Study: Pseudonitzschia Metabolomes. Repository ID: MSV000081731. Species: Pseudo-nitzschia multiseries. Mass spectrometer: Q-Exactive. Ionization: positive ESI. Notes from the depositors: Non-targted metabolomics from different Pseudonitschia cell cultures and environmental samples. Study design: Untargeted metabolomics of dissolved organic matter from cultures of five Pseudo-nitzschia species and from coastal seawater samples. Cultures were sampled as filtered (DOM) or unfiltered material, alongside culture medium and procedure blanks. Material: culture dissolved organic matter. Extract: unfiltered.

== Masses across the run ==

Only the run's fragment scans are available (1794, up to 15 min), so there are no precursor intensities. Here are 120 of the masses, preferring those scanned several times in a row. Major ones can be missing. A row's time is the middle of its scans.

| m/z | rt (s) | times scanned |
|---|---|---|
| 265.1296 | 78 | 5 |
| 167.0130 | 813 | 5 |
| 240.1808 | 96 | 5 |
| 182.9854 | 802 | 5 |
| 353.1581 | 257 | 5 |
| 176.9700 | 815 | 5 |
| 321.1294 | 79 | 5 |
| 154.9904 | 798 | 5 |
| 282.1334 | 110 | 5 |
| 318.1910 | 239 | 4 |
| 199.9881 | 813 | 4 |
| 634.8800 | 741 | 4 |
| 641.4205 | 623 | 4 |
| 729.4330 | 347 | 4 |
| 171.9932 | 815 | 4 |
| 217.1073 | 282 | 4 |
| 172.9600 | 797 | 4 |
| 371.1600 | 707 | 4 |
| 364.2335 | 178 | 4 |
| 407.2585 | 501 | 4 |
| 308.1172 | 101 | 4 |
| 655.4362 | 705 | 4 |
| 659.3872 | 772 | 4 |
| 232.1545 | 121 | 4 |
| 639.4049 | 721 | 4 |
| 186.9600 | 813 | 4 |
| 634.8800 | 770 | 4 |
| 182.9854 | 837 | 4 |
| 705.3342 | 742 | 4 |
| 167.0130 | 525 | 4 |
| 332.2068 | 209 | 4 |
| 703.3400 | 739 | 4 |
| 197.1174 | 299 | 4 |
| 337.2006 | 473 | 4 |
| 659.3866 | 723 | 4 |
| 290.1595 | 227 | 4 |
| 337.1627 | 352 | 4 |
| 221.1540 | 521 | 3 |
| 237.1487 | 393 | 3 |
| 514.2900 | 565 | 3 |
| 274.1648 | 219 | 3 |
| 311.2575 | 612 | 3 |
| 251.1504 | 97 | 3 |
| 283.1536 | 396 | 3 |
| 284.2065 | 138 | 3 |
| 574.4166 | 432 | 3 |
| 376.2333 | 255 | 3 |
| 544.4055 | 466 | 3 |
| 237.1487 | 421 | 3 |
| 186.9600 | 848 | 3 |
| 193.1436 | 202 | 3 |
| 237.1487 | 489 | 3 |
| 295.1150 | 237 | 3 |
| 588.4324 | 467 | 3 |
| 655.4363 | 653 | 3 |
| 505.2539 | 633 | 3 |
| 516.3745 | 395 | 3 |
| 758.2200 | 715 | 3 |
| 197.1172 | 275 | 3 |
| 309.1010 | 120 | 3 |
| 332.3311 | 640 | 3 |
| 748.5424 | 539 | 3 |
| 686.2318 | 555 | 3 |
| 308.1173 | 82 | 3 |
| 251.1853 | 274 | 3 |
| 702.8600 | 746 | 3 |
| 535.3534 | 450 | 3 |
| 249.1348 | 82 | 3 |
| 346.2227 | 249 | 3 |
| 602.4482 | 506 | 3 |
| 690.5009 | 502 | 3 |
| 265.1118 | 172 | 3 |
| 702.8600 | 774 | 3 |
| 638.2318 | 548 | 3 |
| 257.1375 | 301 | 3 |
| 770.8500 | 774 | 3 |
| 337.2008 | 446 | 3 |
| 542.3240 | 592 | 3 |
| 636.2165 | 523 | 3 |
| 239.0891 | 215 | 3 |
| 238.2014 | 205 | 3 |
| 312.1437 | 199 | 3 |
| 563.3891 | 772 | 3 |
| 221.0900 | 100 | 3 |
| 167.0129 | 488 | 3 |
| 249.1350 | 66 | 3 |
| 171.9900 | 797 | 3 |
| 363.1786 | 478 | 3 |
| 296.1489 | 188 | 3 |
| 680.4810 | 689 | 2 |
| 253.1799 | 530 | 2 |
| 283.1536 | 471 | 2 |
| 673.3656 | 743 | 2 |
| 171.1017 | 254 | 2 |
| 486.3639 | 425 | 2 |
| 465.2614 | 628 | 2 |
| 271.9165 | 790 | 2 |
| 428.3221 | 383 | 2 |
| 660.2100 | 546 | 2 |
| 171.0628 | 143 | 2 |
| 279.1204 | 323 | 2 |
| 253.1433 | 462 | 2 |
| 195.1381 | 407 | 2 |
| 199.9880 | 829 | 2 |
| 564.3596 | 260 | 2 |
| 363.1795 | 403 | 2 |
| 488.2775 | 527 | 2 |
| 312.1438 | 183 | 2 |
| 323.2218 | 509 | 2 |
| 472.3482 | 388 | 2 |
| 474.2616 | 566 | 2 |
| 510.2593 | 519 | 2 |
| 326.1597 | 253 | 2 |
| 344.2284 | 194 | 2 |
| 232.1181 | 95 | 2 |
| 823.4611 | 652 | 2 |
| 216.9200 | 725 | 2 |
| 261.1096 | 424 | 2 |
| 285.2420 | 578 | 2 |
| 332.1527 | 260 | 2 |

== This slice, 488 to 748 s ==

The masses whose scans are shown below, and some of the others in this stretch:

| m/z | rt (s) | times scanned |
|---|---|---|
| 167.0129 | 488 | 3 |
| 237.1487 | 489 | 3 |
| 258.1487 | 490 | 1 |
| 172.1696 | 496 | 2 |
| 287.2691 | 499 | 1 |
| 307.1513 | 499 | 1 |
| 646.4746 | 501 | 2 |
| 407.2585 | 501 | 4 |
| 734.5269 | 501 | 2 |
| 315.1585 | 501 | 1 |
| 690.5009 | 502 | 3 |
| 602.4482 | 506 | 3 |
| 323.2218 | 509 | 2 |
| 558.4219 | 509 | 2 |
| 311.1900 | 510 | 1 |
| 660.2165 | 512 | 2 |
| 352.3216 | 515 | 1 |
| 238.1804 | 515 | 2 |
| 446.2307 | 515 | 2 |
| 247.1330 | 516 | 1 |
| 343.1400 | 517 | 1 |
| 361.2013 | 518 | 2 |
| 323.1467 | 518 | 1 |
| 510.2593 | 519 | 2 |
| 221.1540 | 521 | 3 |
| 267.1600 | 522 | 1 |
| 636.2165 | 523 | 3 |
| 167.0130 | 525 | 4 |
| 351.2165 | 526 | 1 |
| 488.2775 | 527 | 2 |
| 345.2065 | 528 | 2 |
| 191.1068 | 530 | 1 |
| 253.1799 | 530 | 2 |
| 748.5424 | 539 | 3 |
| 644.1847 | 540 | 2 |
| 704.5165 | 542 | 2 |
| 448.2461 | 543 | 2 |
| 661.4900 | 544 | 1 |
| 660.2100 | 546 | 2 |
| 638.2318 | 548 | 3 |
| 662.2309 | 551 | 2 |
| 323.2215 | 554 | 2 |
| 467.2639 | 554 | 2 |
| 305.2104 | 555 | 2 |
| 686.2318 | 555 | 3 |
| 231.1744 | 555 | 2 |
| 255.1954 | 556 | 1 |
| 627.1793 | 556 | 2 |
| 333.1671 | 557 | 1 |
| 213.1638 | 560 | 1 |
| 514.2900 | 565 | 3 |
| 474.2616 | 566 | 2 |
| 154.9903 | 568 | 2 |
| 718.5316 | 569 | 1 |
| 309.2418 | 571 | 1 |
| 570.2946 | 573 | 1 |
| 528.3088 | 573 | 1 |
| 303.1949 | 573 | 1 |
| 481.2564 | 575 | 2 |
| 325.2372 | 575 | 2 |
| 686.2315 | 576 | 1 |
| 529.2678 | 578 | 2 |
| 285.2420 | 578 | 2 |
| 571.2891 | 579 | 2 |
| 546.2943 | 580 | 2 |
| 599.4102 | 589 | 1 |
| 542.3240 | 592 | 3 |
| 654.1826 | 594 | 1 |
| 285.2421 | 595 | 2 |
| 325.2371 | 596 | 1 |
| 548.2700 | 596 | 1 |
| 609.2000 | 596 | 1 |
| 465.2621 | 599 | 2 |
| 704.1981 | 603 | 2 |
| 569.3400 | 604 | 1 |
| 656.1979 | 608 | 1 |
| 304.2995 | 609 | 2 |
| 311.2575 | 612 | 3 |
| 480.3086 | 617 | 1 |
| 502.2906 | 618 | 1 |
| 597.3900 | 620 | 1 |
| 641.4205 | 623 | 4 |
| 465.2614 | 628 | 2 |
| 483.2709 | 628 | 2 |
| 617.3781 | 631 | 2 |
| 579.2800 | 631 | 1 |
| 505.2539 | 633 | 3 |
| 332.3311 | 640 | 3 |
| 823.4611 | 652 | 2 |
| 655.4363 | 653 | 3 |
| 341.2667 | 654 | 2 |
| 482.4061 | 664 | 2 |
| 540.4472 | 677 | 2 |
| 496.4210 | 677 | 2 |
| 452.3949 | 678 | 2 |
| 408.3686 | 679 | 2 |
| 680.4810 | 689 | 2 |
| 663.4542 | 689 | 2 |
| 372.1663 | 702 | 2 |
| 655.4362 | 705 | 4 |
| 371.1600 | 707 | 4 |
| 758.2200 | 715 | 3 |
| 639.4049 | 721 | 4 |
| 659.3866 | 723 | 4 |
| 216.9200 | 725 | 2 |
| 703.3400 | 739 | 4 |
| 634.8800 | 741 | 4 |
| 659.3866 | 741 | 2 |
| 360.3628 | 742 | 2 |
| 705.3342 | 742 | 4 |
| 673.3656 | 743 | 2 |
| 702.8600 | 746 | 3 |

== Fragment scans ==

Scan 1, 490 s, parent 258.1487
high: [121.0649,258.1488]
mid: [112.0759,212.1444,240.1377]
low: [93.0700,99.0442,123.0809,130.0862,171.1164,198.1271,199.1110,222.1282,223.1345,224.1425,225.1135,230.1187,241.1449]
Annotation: Composition C16H20NO2+; not identified further. (p = 0.99).
Fragment ions: 93.0700 C7H9+; 99.0442 C5H7O2+; 112.0759 C6H10NO+; 121.0649 C8H9O+; 123.0809 C8H11O+; 130.0862 C6H12NO2+; 171.1164 C13H15+ (C3H5NO2 lost); 198.1271 C14H16N+ (C2H4O2 lost); 199.1110 C14H15O+ (C2H5NO lost); 212.1444 C15H18N+ (CH2O2 lost); 222.1282 C16H16N+ (2 H2O lost); 230.1187 C14H16NO2+ (C2H4 lost); 240.1377 C16H18NO+ (H2O lost); 258.1488 C16H20NO2+ precursor

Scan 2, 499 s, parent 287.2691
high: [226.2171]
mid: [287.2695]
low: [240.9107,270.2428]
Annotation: Ion C16H35N2O2+, likely [M+H]+ of C16H34N2O2; structure open. (p = 0.98).
Fragment ions: 226.2171 C14H28NO+ (C2H7NO lost); 270.2428 C16H32NO2+ (NH3 lost); 287.2695 C16H35N2O2+ precursor
Structure candidates for C16H34N2O2 [M+H]+, most likely first: N-[2-(2-hydroxyethylamino)ethyl]dodecanamide, CCCCCCCCCCCC(=O)NCCNCCO, p=0.46; other, p=0.54

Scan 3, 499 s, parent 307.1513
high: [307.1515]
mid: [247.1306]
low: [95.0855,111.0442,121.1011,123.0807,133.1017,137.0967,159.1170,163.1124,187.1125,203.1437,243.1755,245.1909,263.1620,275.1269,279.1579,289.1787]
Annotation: Ion C15H24NaO5+, likely [M+Na]+ of C15H24O5; structure open. This scan alone may not settle the call. (p = 0.91).
Fragment ions: 95.0855 C7H11+; 111.0442 C6H7O2+; 121.1011 C9H13+; 123.0807 C8H11O+; 133.1017 C10H13+; 137.0967 C9H13O+; 159.1170 C12H15+; 163.1124 C11H15O+; 187.1125 C13H15O+; 203.1437 C14H19O+; 247.1306 C13H20NaO3+ (C2H4O2 lost); 263.1620 C14H24NaO3+ (CO2 lost); 275.1269 C14H20NaO4+ (CH4O lost); 279.1579 C14H24NaO4+ (CO lost); 307.1515 C15H24NaO5+ precursor

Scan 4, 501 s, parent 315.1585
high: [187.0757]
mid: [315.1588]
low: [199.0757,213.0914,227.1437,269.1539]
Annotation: Composition C19H23O4+; not identified further. (p = 1.00). Likely class: Prenol lipids.
Fragment ions: 187.0757 C12H11O2+; 199.0757 C13H11O2+; 213.0914 C14H13O2+; 227.1437 C16H19O+ (C3H4O3 lost); 269.1539 C18H21O2+ (CH2O2 lost); 315.1588 C19H23O4+ precursor

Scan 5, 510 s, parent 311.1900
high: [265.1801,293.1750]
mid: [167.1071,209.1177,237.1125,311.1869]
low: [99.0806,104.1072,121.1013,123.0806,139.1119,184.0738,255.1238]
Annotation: Low-mass fragments fit 139.1119 C9H15O+, 123.0806 C8H11O+, 121.1013 C9H13+, 104.1072 C5H14NO+, 99.0806 C6H11O+.

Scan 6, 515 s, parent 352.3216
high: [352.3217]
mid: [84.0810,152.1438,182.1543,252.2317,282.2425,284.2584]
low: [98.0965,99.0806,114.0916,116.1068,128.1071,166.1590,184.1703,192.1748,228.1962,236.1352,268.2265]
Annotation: Tentative composition C22H42NO2+. (p = 0.80).
Fragment ions: 84.0810 C5H10N+; 98.0965 C6H12N+; 99.0806 C6H11O+; 114.0916 C6H12NO+; 116.1068 C6H14NO+; 128.1071 C7H14NO+; 152.1438 C10H18N+; 166.1590 C11H20N+; 182.1543 C11H20NO+; 184.1703 C11H22NO+; 192.1748 C13H22N+; 228.1962 C13H26NO2+; 252.2317 C16H30NO+; 268.2265 C16H30NO2+ (C6H12 lost); 282.2425 C17H32NO2+ (C5H10 lost); 284.2584 C17H34NO2+ (C5H8 lost); 352.3217 C22H42NO2+ precursor

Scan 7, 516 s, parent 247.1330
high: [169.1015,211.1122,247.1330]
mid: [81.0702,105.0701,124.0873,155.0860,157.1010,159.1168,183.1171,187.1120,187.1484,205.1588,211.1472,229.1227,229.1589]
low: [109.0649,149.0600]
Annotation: Composition C15H19O3+; not identified further. (p = 1.00).
Fragment ions: 81.0702 C6H9+; 105.0701 C8H9+; 109.0649 C7H9O+; 149.0600 C9H9O2+ (C6H10O lost); 155.0860 C12H11+ (C3H8O3 lost); 157.1010 C12H13+ (C3H6O3 lost); 159.1168 C12H15+ (C3H4O3 lost); 169.1015 C13H13+ (C2H6O3 lost); 183.1171 C14H15+ (CH2O2 + H2O lost); 187.1120 C13H15O+ (C2H4O2 lost); 211.1122 C15H15O+ (2 H2O lost); 229.1227 C15H17O2+ (H2O lost); 247.1330 C15H19O3+ precursor

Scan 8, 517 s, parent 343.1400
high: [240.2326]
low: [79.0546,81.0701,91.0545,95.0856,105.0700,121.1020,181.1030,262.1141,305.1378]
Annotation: Low-mass fragments fit 105.0700 C8H9+, 91.0545 C7H7+.

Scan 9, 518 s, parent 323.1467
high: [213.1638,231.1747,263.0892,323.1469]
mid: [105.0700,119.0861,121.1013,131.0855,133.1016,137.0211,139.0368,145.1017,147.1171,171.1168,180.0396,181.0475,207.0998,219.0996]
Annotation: Ion C15H24NaO6+, likely [M+Na]+ of C15H24O6; structure open. (p = 0.90).
Fragment ions: 105.0700 C8H9+; 119.0861 C9H11+; 121.1013 C9H13+; 131.0855 C10H11+; 133.1016 C10H13+; 137.0211 C5H6NaO3+; 139.0368 C5H8NaO3+; 145.1017 C11H13+; 147.1171 C11H15+; 171.1168 C13H15+; 181.0475 C7H10NaO4+; 207.0998 C10H16NaO3+; 219.0996 C11H16NaO3+; 263.0892 C12H16NaO5+ (C3H8O lost); 323.1469 C15H24NaO6+ precursor

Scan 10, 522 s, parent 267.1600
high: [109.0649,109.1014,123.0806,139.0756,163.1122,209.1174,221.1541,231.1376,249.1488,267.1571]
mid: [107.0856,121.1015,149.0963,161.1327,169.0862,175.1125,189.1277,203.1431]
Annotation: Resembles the [M+H-H2O]+ spectrum of artemisinin (CC1CCC2C(C)C(=O)OC3OC4(C)CCC1C32OO4, m/z 265.1434); the precursor differs by +H2. That gives C15H23O4+. The link is tentative.
Fragment ions: 107.0856 C8H11+; 109.0649 C7H9O+; 109.1014 C8H13+; 121.1015 C9H13+; 123.0806 C8H11O+; 149.0963 C10H13O+; 161.1327 C12H17+; 163.1122 C11H15O+; 175.1125 C12H15O+ (C3H8O3 lost); 189.1277 C13H17O+ (C2H6O3 lost); 203.1431 C14H19O+ (CH2O2 + H2O lost); 209.1174 C12H17O3+ (C3H6O lost); 221.1541 C14H21O2+ (CH2O2 lost); 231.1376 C15H19O2+ (2 H2O lost); 249.1488 C15H21O3+ (H2O lost); 267.1571 C15H23O4+ precursor

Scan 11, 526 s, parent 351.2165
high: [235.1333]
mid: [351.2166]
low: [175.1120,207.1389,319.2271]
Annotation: Ion C20H31O5+, likely [M+H]+ of C20H30O5; structure open. (p = 0.73).
Fragment ions: 175.1120 C12H15O+; 207.1389 C13H19O2+; 235.1333 C14H19O3+; 351.2166 C20H31O5+ precursor

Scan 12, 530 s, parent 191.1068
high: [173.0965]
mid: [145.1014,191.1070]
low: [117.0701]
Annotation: Ion C12H15O2+, likely [M+H]+ of C12H14O2; structure open. (p = 0.86).
Fragment ions: 117.0701 C9H9+ (C3H6O2 lost); 145.1014 C11H13+ (CH2O2 lost); 173.0965 C12H13O+ (H2O lost); 191.1070 C12H15O2+ precursor

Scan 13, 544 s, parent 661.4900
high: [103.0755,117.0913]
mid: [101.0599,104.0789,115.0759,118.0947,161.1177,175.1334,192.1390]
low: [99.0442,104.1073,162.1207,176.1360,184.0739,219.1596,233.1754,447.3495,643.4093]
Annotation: Tentative composition C32H70NO12+. What was isolated is the M+1 isotope of that ion. (p = 0.54)

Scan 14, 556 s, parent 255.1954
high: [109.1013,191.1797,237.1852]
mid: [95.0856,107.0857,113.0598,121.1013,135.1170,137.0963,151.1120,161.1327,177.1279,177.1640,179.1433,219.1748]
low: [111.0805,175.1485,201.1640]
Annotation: Composition C15H27O3+; not identified further. (p = 1.00).
Fragment ions: 95.0856 C7H11+; 107.0857 C8H11+; 109.1013 C8H13+; 111.0805 C7H11O+; 113.0598 C6H9O2+; 121.1013 C9H13+; 135.1170 C10H15+; 137.0963 C9H13O+; 151.1120 C10H15O+; 161.1327 C12H17+; 175.1485 C13H19+; 177.1279 C12H17O+; 177.1640 C13H21+ (C2H6O3 lost); 179.1433 C12H19O+ (C3H8O2 lost); 191.1797 C14H23+ (CH2O2 + H2O lost); 201.1640 C15H21+ (3 H2O lost); 219.1748 C15H23O+ (2 H2O lost); 237.1852 C15H25O2+ (H2O lost)

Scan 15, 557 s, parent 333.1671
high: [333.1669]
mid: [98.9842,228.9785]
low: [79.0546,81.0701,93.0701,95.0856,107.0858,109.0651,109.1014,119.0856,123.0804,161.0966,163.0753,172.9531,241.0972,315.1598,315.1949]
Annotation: Ion C17H26NaO5+, likely [M+Na]+ of C17H26O5; structure open. (p = 0.93).
Fragment ions: 79.0546 C6H7+; 81.0701 C6H9+; 93.0701 C7H9+; 95.0856 C7H11+; 107.0858 C8H11+; 109.0651 C7H9O+; 109.1014 C8H13+; 119.0856 C9H11+; 123.0804 C8H11O+; 161.0966 C11H13O+; 163.0753 C10H11O2+; 333.1669 C17H26NaO5+ precursor

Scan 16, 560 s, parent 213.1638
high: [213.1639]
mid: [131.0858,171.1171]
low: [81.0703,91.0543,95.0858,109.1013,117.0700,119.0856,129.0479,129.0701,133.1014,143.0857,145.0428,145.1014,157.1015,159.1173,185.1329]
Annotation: Composition C16H21+; not identified further. (p = 1.00).
Fragment ions: 81.0703 C6H9+; 91.0543 C7H7+; 95.0858 C7H11+; 109.1013 C8H13+; 117.0700 C9H9+ (C7H12 lost); 119.0856 C9H11+ (C7H10 lost); 129.0701 C10H9+ (C6H12 lost); 131.0858 C10H11+ (C6H10 lost); 133.1014 C10H13+ (C6H8 lost); 143.0857 C11H11+ (C5H10 lost); 145.1014 C11H13+ (C5H8 lost); 157.1015 C12H13+ (C4H8 lost); 159.1173 C12H15+ (C4H6 lost); 171.1171 C13H15+ (C3H6 lost); 185.1329 C14H17+ (C2H4 lost); 213.1639 C16H21+ precursor

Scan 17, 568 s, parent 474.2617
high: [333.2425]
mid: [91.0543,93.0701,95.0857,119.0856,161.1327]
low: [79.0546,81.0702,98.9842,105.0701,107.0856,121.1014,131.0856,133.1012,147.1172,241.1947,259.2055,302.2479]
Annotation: LPE 18:4, C23H40NO7P, [M+H]+; lysophosphatidylethanolamine by its class-specific fragments.
Fragment ions: 79.0546 C6H7+; 81.0702 C6H9+; 91.0543 C7H7+; 93.0701 C7H9+; 95.0857 C7H11+; 98.9842 H4O4P+; 105.0701 C8H9+; 107.0856 C8H11+; 119.0856 C9H11+; 121.1014 C9H13+; 131.0856 C10H11+; 133.1012 C10H13+; 147.1172 C11H15+; 161.1327 C12H17+; 241.1947 C18H25+; 259.2055 C18H27O+; 302.2479 C20H32NO+; 333.2425 C21H33O3+

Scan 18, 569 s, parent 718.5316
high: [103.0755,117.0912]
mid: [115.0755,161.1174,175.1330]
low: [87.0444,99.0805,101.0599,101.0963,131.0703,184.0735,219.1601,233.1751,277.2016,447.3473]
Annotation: Ion C35H76NO13+, likely [M+NH4]+ of C35H72O13; structure open. (p = 0.90).
Fragment ions: 87.0444 C4H7O2+; 99.0805 C6H11O+; 101.0599 C5H9O2+; 101.0963 C6H13O+; 103.0755 C5H11O2+; 115.0755 C6H11O2+; 117.0912 C6H13O2+; 131.0703 C6H11O3+; 161.1174 C8H17O3+; 175.1330 C9H19O3+; 219.1601 C11H23O4+; 233.1751 C12H25O4+; 277.2016 C14H29O5+
Structure candidates for C35H72O13 [M+NH4]+, most likely first: CC(O)COC(C)COC(C)COC(C)COC(C)COC(C)COC(C)COC(C)COC(C)COC(C)COC(C)COCCO (in silico), p=0.13; CC(CO)OCC(C)OCC(C)OCC(C)OCC(C)OCC(C)OCC(C)OCC(C)OCC(C)OCC(C)OCC(C)OCCO (in silico), p=0.05; other, p=0.82

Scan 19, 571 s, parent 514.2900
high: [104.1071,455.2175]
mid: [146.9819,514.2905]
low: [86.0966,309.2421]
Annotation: Lipid LPC 16:2 (C24H46NO7P, [M+Na]+); chains and positions are not fixed. (p = 0.99).
Fragment ions: 86.0966 C5H12N+; 104.1071 C5H14NO+; 146.9819 C2H5NaO4P+; 309.2421 C19H33O3+; 455.2175 C21H37NaO7P+ (C3H9N lost); 514.2905 C24H46NNaO7P+ precursor

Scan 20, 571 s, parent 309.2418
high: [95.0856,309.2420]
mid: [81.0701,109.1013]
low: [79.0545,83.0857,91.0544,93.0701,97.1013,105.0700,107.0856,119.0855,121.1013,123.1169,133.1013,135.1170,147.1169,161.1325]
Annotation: Composition C19H33O3+; not identified further. Possibly formed in the source. (p = 1.00).
Fragment ions: 79.0545 C6H7+; 81.0701 C6H9+; 83.0857 C6H11+; 91.0544 C7H7+; 93.0701 C7H9+; 95.0856 C7H11+; 97.1013 C7H13+; 105.0700 C8H9+; 107.0856 C8H11+; 109.1013 C8H13+; 119.0855 C9H11+; 121.1013 C9H13+; 123.1169 C9H15+; 133.1013 C10H13+; 135.1170 C10H15+; 147.1169 C11H15+; 161.1325 C12H17+; 309.2420 C19H33O3+ precursor

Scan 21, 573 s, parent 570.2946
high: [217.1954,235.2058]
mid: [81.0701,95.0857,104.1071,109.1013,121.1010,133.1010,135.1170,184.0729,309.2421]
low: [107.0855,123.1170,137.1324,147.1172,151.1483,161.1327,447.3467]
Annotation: Composition C25H48NO11S+; not identified further. (p = 0.92).
Fragment ions: 81.0701 C6H9+; 95.0857 C7H11+; 107.0855 C8H11+; 109.1013 C8H13+; 121.1010 C9H13+; 123.1170 C9H15+; 133.1010 C10H13+; 135.1170 C10H15+; 137.1324 C10H17+; 147.1172 C11H15+; 151.1483 C11H19+; 161.1327 C12H17+; 217.1954 C16H25+; 235.2058 C16H27O+; 309.2421 C19H33O3+

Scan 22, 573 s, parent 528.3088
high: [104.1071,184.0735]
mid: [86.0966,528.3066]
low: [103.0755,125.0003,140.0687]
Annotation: Lipid: LPC 19:5 (C27H46NO7P, [M+H]+). Double-bond position and branching are not determined.
Fragment ions: 86.0966 C5H12N+; 103.0755 C5H11O2+; 104.1071 C5H14NO+; 125.0003 C2H6O4P+; 184.0735 C5H15NO4P+; 528.3066 C27H47NO7P+ precursor

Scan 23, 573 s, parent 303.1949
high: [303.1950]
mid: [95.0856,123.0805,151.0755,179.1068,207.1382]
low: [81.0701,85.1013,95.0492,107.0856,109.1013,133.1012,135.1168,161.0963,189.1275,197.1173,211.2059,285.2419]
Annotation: Composition C19H27O3+; not identified further. (p = 1.00).
Fragment ions: 81.0701 C6H9+; 85.1013 C6H13+; 95.0492 C6H7O+; 95.0856 C7H11+; 107.0856 C8H11+; 109.1013 C8H13+; 123.0805 C8H11O+; 133.1012 C10H13+; 135.1168 C10H15+; 151.0755 C9H11O2+; 161.0963 C11H13O+; 179.1068 C11H15O2+; 189.1275 C13H17O+; 197.1173 C11H17O3+; 207.1382 C13H19O2+ (C6H8O lost); 303.1950 C19H27O3+ precursor

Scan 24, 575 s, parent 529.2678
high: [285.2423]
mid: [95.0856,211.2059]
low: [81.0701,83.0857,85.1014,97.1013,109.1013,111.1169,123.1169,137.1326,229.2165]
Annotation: Probably SQMG 14:0, C23H44O11S, as [M+H]+. (p = 0.83).
Fragment ions: 81.0701 C6H9+; 83.0857 C6H11+; 85.1014 C6H13+; 95.0856 C7H11+; 97.1013 C7H13+; 109.1013 C8H13+; 111.1169 C8H15+; 123.1169 C9H15+; 137.1326 C10H17+; 211.2059 C14H27O+; 229.2165 C14H29O2+; 285.2423 C17H33O3+

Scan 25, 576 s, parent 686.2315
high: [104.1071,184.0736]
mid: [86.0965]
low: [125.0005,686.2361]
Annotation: Low-mass fragments fit 104.1071 C5H14NO+, 86.0965 C5H12N+.

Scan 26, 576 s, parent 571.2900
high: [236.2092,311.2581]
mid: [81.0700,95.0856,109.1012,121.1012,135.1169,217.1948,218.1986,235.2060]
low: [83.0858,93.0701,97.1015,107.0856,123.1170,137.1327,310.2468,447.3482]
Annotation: Ion C25H48O12P+, likely [M+H]+ of C25H47O12P; structure open. This scan alone may not settle the call. (p = 0.79).
Fragment ions: 81.0700 C6H9+; 83.0858 C6H11+; 93.0701 C7H9+; 95.0856 C7H11+; 97.1015 C7H13+; 107.0856 C8H11+; 109.1012 C8H13+; 121.1012 C9H13+; 123.1170 C9H15+; 135.1169 C10H15+; 137.1327 C10H17+; 217.1948 C16H25+; 235.2060 C16H27O+; 311.2581 C19H35O3+

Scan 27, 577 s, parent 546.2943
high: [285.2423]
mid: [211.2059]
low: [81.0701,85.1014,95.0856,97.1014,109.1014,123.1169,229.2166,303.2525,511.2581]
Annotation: Comes out with scan 24, and the two masses fit one molecule, C23H44O11S, as [M+H]+ there and [M+NH4]+ here. Tentatively the lipid SQMG 14:0 (C23H44O11S, [M+NH4]+). (p = 0.67).
Fragment ions: 81.0701 C6H9+; 85.1014 C6H13+; 95.0856 C7H11+; 97.1014 C7H13+; 109.1014 C8H13+; 123.1169 C9H15+; 211.2059 C14H27O+; 229.2166 C14H29O2+; 285.2423 C17H33O3+; 303.2525 C17H35O4+; 511.2581 C23H43O10S+ (H2O + NH3 lost)

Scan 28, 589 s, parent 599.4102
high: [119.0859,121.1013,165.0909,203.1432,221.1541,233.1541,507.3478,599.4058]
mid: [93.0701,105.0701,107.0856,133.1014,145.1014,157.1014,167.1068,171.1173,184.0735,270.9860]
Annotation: Low-mass fragments fit 171.1173 C13H15+, 157.1014 C12H13+, 145.1014 C11H13+, 133.1014 C10H13+, 121.1013 C9H13+, 119.0859 C9H11+, 107.0856 C8H11+, 105.0701 C8H9+, 93.0701 C7H9+.

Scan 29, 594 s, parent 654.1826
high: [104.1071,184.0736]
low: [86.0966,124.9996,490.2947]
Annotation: Low-mass fragments fit 104.1071 C5H14NO+, 86.0966 C5H12N+.

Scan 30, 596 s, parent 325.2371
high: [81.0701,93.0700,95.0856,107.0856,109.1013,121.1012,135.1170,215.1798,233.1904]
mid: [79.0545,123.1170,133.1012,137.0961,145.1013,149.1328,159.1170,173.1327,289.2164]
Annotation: Probably MG 16:3, C19H32O4, as [M+H]+. (p = 0.87).
Fragment ions: 79.0545 C6H7+; 81.0701 C6H9+; 93.0700 C7H9+; 95.0856 C7H11+; 107.0856 C8H11+; 109.1013 C8H13+; 121.1012 C9H13+; 123.1170 C9H15+; 133.1012 C10H13+; 135.1170 C10H15+; 137.0961 C9H13O+; 145.1013 C11H13+; 149.1328 C11H17+; 159.1170 C12H15+; 173.1327 C13H17+; 215.1798 C16H23+; 233.1904 C16H25O+ (C3H8O3 lost); 289.2164 C19H29O2+ (2 H2O lost)

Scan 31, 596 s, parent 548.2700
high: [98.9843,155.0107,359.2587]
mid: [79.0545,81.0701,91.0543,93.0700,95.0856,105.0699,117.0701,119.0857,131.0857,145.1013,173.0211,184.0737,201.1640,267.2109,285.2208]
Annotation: Tentative composition C25H42NO12+. This spectrum alone may not be enough to confirm it. (p = 0.63).
Fragment ions: 79.0545 C6H7+; 81.0701 C6H9+; 91.0543 C7H7+; 93.0700 C7H9+; 95.0856 C7H11+; 105.0699 C8H9+; 117.0701 C9H9+; 119.0857 C9H11+; 131.0857 C10H11+; 145.1013 C11H13+; 201.1640 C15H21+; 267.2109 C20H27+; 285.2208 C20H29O+; 359.2587 C23H35O3+

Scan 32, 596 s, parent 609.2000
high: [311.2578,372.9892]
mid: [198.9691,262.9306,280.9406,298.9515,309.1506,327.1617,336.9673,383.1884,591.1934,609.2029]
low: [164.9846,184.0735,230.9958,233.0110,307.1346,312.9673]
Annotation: Not annotated.

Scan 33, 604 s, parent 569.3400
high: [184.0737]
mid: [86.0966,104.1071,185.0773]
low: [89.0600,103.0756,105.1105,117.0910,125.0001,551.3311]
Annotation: Low-mass fragments fit 104.1071 C5H14NO+, 103.0756 C5H11O2+, 86.0966 C5H12N+.

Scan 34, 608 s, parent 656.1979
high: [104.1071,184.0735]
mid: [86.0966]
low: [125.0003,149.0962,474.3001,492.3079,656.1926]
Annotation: Low-mass fragments fit 149.0962 C10H13O+, 104.1071 C5H14NO+, 86.0966 C5H12N+.

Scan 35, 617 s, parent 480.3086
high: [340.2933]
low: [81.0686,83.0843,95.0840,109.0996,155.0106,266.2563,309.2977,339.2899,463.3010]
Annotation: Composition C23H47NO7P+; not identified further. This scan alone may not settle the call.

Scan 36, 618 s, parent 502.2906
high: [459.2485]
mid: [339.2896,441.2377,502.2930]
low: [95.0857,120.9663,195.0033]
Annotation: LPE 18:1, C23H46NO7P, [M+Na]+ (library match). The chain is known only by its carbons and double bonds. Class: lysophosphatidylethanolamine.
Fragment ions: 195.0033 C3H9NaO6P+; 339.2896 C21H39O3+; 441.2377 C21H39NaO6P+ (C2H7NO lost); 459.2485 C21H41NaO7P+ (C2H5N lost); 502.2930 C23H46NNaO7P+ precursor

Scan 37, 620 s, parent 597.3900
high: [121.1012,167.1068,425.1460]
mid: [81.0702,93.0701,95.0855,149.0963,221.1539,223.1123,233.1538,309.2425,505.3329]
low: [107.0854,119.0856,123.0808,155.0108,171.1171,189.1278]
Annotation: Low-mass fragments fit 171.1171 C13H15+, 149.0963 C10H13O+, 123.0808 C8H11O+, 121.1012 C9H13+, 119.0856 C9H11+, 107.0854 C8H11+, 95.0855 C7H11+, 93.0701 C7H9+, 81.0702 C6H9+.

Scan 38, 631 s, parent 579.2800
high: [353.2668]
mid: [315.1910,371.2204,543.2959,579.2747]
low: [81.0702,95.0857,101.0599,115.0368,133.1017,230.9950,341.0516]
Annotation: Low-mass fragments fit 101.0599 C5H9O2+, 95.0857 C7H11+.

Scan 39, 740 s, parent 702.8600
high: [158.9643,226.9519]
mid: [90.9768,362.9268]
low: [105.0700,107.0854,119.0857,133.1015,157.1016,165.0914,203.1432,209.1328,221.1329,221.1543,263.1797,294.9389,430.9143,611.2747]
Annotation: Low-mass fragments fit 157.1016 C12H13+, 119.0857 C9H11+.

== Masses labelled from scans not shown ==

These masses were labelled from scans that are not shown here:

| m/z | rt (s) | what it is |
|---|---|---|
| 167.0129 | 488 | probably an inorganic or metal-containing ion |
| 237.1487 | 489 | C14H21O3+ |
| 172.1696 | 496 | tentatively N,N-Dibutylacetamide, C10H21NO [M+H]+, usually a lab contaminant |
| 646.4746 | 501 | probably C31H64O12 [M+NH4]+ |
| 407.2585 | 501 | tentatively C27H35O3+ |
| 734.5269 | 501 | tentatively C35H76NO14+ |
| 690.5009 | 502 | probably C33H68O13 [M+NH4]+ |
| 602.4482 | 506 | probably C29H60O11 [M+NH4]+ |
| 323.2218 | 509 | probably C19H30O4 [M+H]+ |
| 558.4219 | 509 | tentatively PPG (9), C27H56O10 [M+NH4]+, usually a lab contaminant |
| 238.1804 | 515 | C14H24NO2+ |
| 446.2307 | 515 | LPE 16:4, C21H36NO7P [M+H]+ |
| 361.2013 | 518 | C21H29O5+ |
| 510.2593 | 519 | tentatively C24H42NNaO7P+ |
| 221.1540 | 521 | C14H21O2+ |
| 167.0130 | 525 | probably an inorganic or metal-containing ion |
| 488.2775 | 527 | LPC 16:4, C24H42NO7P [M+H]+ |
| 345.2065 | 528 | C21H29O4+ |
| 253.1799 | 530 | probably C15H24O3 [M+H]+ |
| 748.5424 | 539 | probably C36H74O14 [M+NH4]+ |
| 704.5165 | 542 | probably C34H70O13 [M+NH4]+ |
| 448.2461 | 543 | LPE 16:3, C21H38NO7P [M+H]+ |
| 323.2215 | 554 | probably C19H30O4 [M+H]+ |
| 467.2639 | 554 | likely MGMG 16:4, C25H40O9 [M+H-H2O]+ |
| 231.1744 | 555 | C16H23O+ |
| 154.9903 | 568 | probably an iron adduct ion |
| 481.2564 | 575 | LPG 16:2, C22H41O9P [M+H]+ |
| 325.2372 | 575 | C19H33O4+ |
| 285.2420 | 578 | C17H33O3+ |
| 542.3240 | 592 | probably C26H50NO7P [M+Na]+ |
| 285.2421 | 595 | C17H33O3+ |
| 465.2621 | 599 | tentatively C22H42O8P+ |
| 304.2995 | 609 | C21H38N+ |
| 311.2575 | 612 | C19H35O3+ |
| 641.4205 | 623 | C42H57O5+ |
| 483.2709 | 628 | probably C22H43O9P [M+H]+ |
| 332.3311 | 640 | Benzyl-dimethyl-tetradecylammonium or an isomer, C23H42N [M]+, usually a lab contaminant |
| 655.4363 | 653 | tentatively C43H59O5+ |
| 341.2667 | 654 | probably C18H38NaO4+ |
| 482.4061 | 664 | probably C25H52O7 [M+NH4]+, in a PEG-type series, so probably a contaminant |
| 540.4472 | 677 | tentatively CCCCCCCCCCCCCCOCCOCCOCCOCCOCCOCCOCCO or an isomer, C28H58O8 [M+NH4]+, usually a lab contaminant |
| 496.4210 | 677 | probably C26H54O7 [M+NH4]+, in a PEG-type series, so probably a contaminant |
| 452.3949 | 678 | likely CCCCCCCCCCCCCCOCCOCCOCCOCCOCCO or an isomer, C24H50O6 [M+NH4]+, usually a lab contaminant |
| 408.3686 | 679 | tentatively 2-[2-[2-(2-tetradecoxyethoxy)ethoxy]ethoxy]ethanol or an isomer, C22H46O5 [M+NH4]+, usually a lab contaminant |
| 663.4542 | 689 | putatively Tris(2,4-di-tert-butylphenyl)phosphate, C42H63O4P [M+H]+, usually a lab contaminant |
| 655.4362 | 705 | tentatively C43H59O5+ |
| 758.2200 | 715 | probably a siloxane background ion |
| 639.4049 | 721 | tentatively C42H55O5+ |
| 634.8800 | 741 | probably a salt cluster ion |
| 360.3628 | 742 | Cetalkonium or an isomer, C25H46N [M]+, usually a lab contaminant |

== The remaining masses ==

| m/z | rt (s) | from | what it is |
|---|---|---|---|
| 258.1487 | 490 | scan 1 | C16H20NO2+ |
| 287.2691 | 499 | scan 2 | probably C16H34N2O2 [M+H]+ |
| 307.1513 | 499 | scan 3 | probably C15H24O5 [M+Na]+ |
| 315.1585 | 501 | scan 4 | C19H23O4+ |
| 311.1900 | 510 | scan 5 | not assigned |
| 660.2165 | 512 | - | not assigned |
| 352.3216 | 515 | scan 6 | tentatively C22H42NO2+ |
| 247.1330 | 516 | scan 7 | C15H19O3+ |
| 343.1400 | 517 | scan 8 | not assigned |
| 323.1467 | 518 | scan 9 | probably C15H24O6 [M+Na]+ |
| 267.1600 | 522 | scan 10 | C15H23O4+ |
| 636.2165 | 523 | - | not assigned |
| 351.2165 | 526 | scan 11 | probably C20H30O5 [M+H]+ |
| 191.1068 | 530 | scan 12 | probably C12H14O2 [M+H]+ |
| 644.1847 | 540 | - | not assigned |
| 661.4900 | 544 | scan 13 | perhaps an isotope peak of C32H70NO12+ |
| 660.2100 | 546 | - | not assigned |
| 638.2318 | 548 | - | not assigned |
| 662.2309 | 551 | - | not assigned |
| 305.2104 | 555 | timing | probably [M+H-H2O]+ of the molecule that gives 323.2215 (C19H30O4) |
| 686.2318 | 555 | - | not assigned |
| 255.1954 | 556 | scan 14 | C15H27O3+ |
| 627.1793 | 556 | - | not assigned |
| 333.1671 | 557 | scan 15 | probably C17H26O5 [M+Na]+ |
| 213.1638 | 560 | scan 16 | C16H21+ |
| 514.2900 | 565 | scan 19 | LPC 16:2, C24H46NO7P [M+Na]+ |
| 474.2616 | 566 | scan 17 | LPE 18:4, C23H40NO7P [M+H]+ |
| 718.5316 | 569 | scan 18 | probably C35H72O13 [M+NH4]+ |
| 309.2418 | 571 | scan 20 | C19H33O3+ |
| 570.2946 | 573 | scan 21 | C25H48NO11S+ |
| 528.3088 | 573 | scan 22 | LPC 19:5, C27H46NO7P [M+H]+ |
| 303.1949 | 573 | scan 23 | C19H27O3+ |
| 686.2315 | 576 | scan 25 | not assigned |
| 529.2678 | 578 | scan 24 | likely SQMG 14:0, C23H44O11S [M+H]+ |
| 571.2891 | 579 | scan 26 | probably C25H47O12P [M+H]+ |
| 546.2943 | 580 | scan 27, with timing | probably [M+NH4]+ of the molecule that gives 529.2678 (likely SQMG 14:0) |
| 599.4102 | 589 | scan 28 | not assigned |
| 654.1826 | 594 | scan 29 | not assigned |
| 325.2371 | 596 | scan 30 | likely MG 16:3, C19H32O4 [M+H]+ |
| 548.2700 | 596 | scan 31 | tentatively C25H42NO12+ |
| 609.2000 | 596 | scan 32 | not assigned |
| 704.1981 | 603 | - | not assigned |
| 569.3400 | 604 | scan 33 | not assigned |
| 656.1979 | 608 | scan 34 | not assigned |
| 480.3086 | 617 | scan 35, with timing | probably [M+H]+ of the molecule that gives 502.2906 (putatively LPE 18:1) |
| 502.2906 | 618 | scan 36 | putatively LPE 18:1, C23H46NO7P [M+Na]+ |
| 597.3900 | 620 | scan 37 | not assigned |
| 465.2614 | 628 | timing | probably [M+H-H2O]+ of the molecule that gives 483.2709 (C22H43O9P) |
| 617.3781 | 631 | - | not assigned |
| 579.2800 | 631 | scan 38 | not assigned |
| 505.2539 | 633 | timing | probably [M+Na]+ of the molecule that gives 483.2709 (C22H43O9P) |
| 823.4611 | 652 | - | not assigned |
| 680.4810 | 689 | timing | probably [M+NH4]+ of the molecule that gives 663.4542 (putatively Tris(2,4-di-tert-butylphenyl)phosphate), usually a lab contaminant |
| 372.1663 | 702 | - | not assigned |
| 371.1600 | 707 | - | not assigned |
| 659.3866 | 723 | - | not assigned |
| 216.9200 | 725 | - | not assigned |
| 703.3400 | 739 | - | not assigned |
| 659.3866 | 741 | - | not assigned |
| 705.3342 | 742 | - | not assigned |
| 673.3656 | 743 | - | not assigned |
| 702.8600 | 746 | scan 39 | not assigned |

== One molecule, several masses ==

- At 554 s, 2 masses probably come from one molecule, C19H30O4: 323.2215 [M+H]+ and 305.2104 [M+H-H2O]+.
- At 578 s, 2 masses probably come from one molecule, likely SQMG 14:0 (C23H44O11S): 529.2678 [M+H]+ and 546.2943 [M+NH4]+.
- At 618 s, 2 masses probably come from one molecule, putatively LPE 18:1 (C23H46NO7P): 502.2906 [M+Na]+ and 480.3086 [M+H]+.
- At 628 s, 3 masses probably come from one molecule, C22H43O9P: 483.2709 [M+H]+, 505.2539 [M+Na]+ and 465.2614 [M+H-H2O]+.
- At 689 s, 2 masses probably come from one molecule, putatively Tris(2,4-di-tert-butylphenyl)phosphate (C42H63O4P), usually a lab contaminant: 663.4542 [M+H]+ and 680.4810 [M+NH4]+.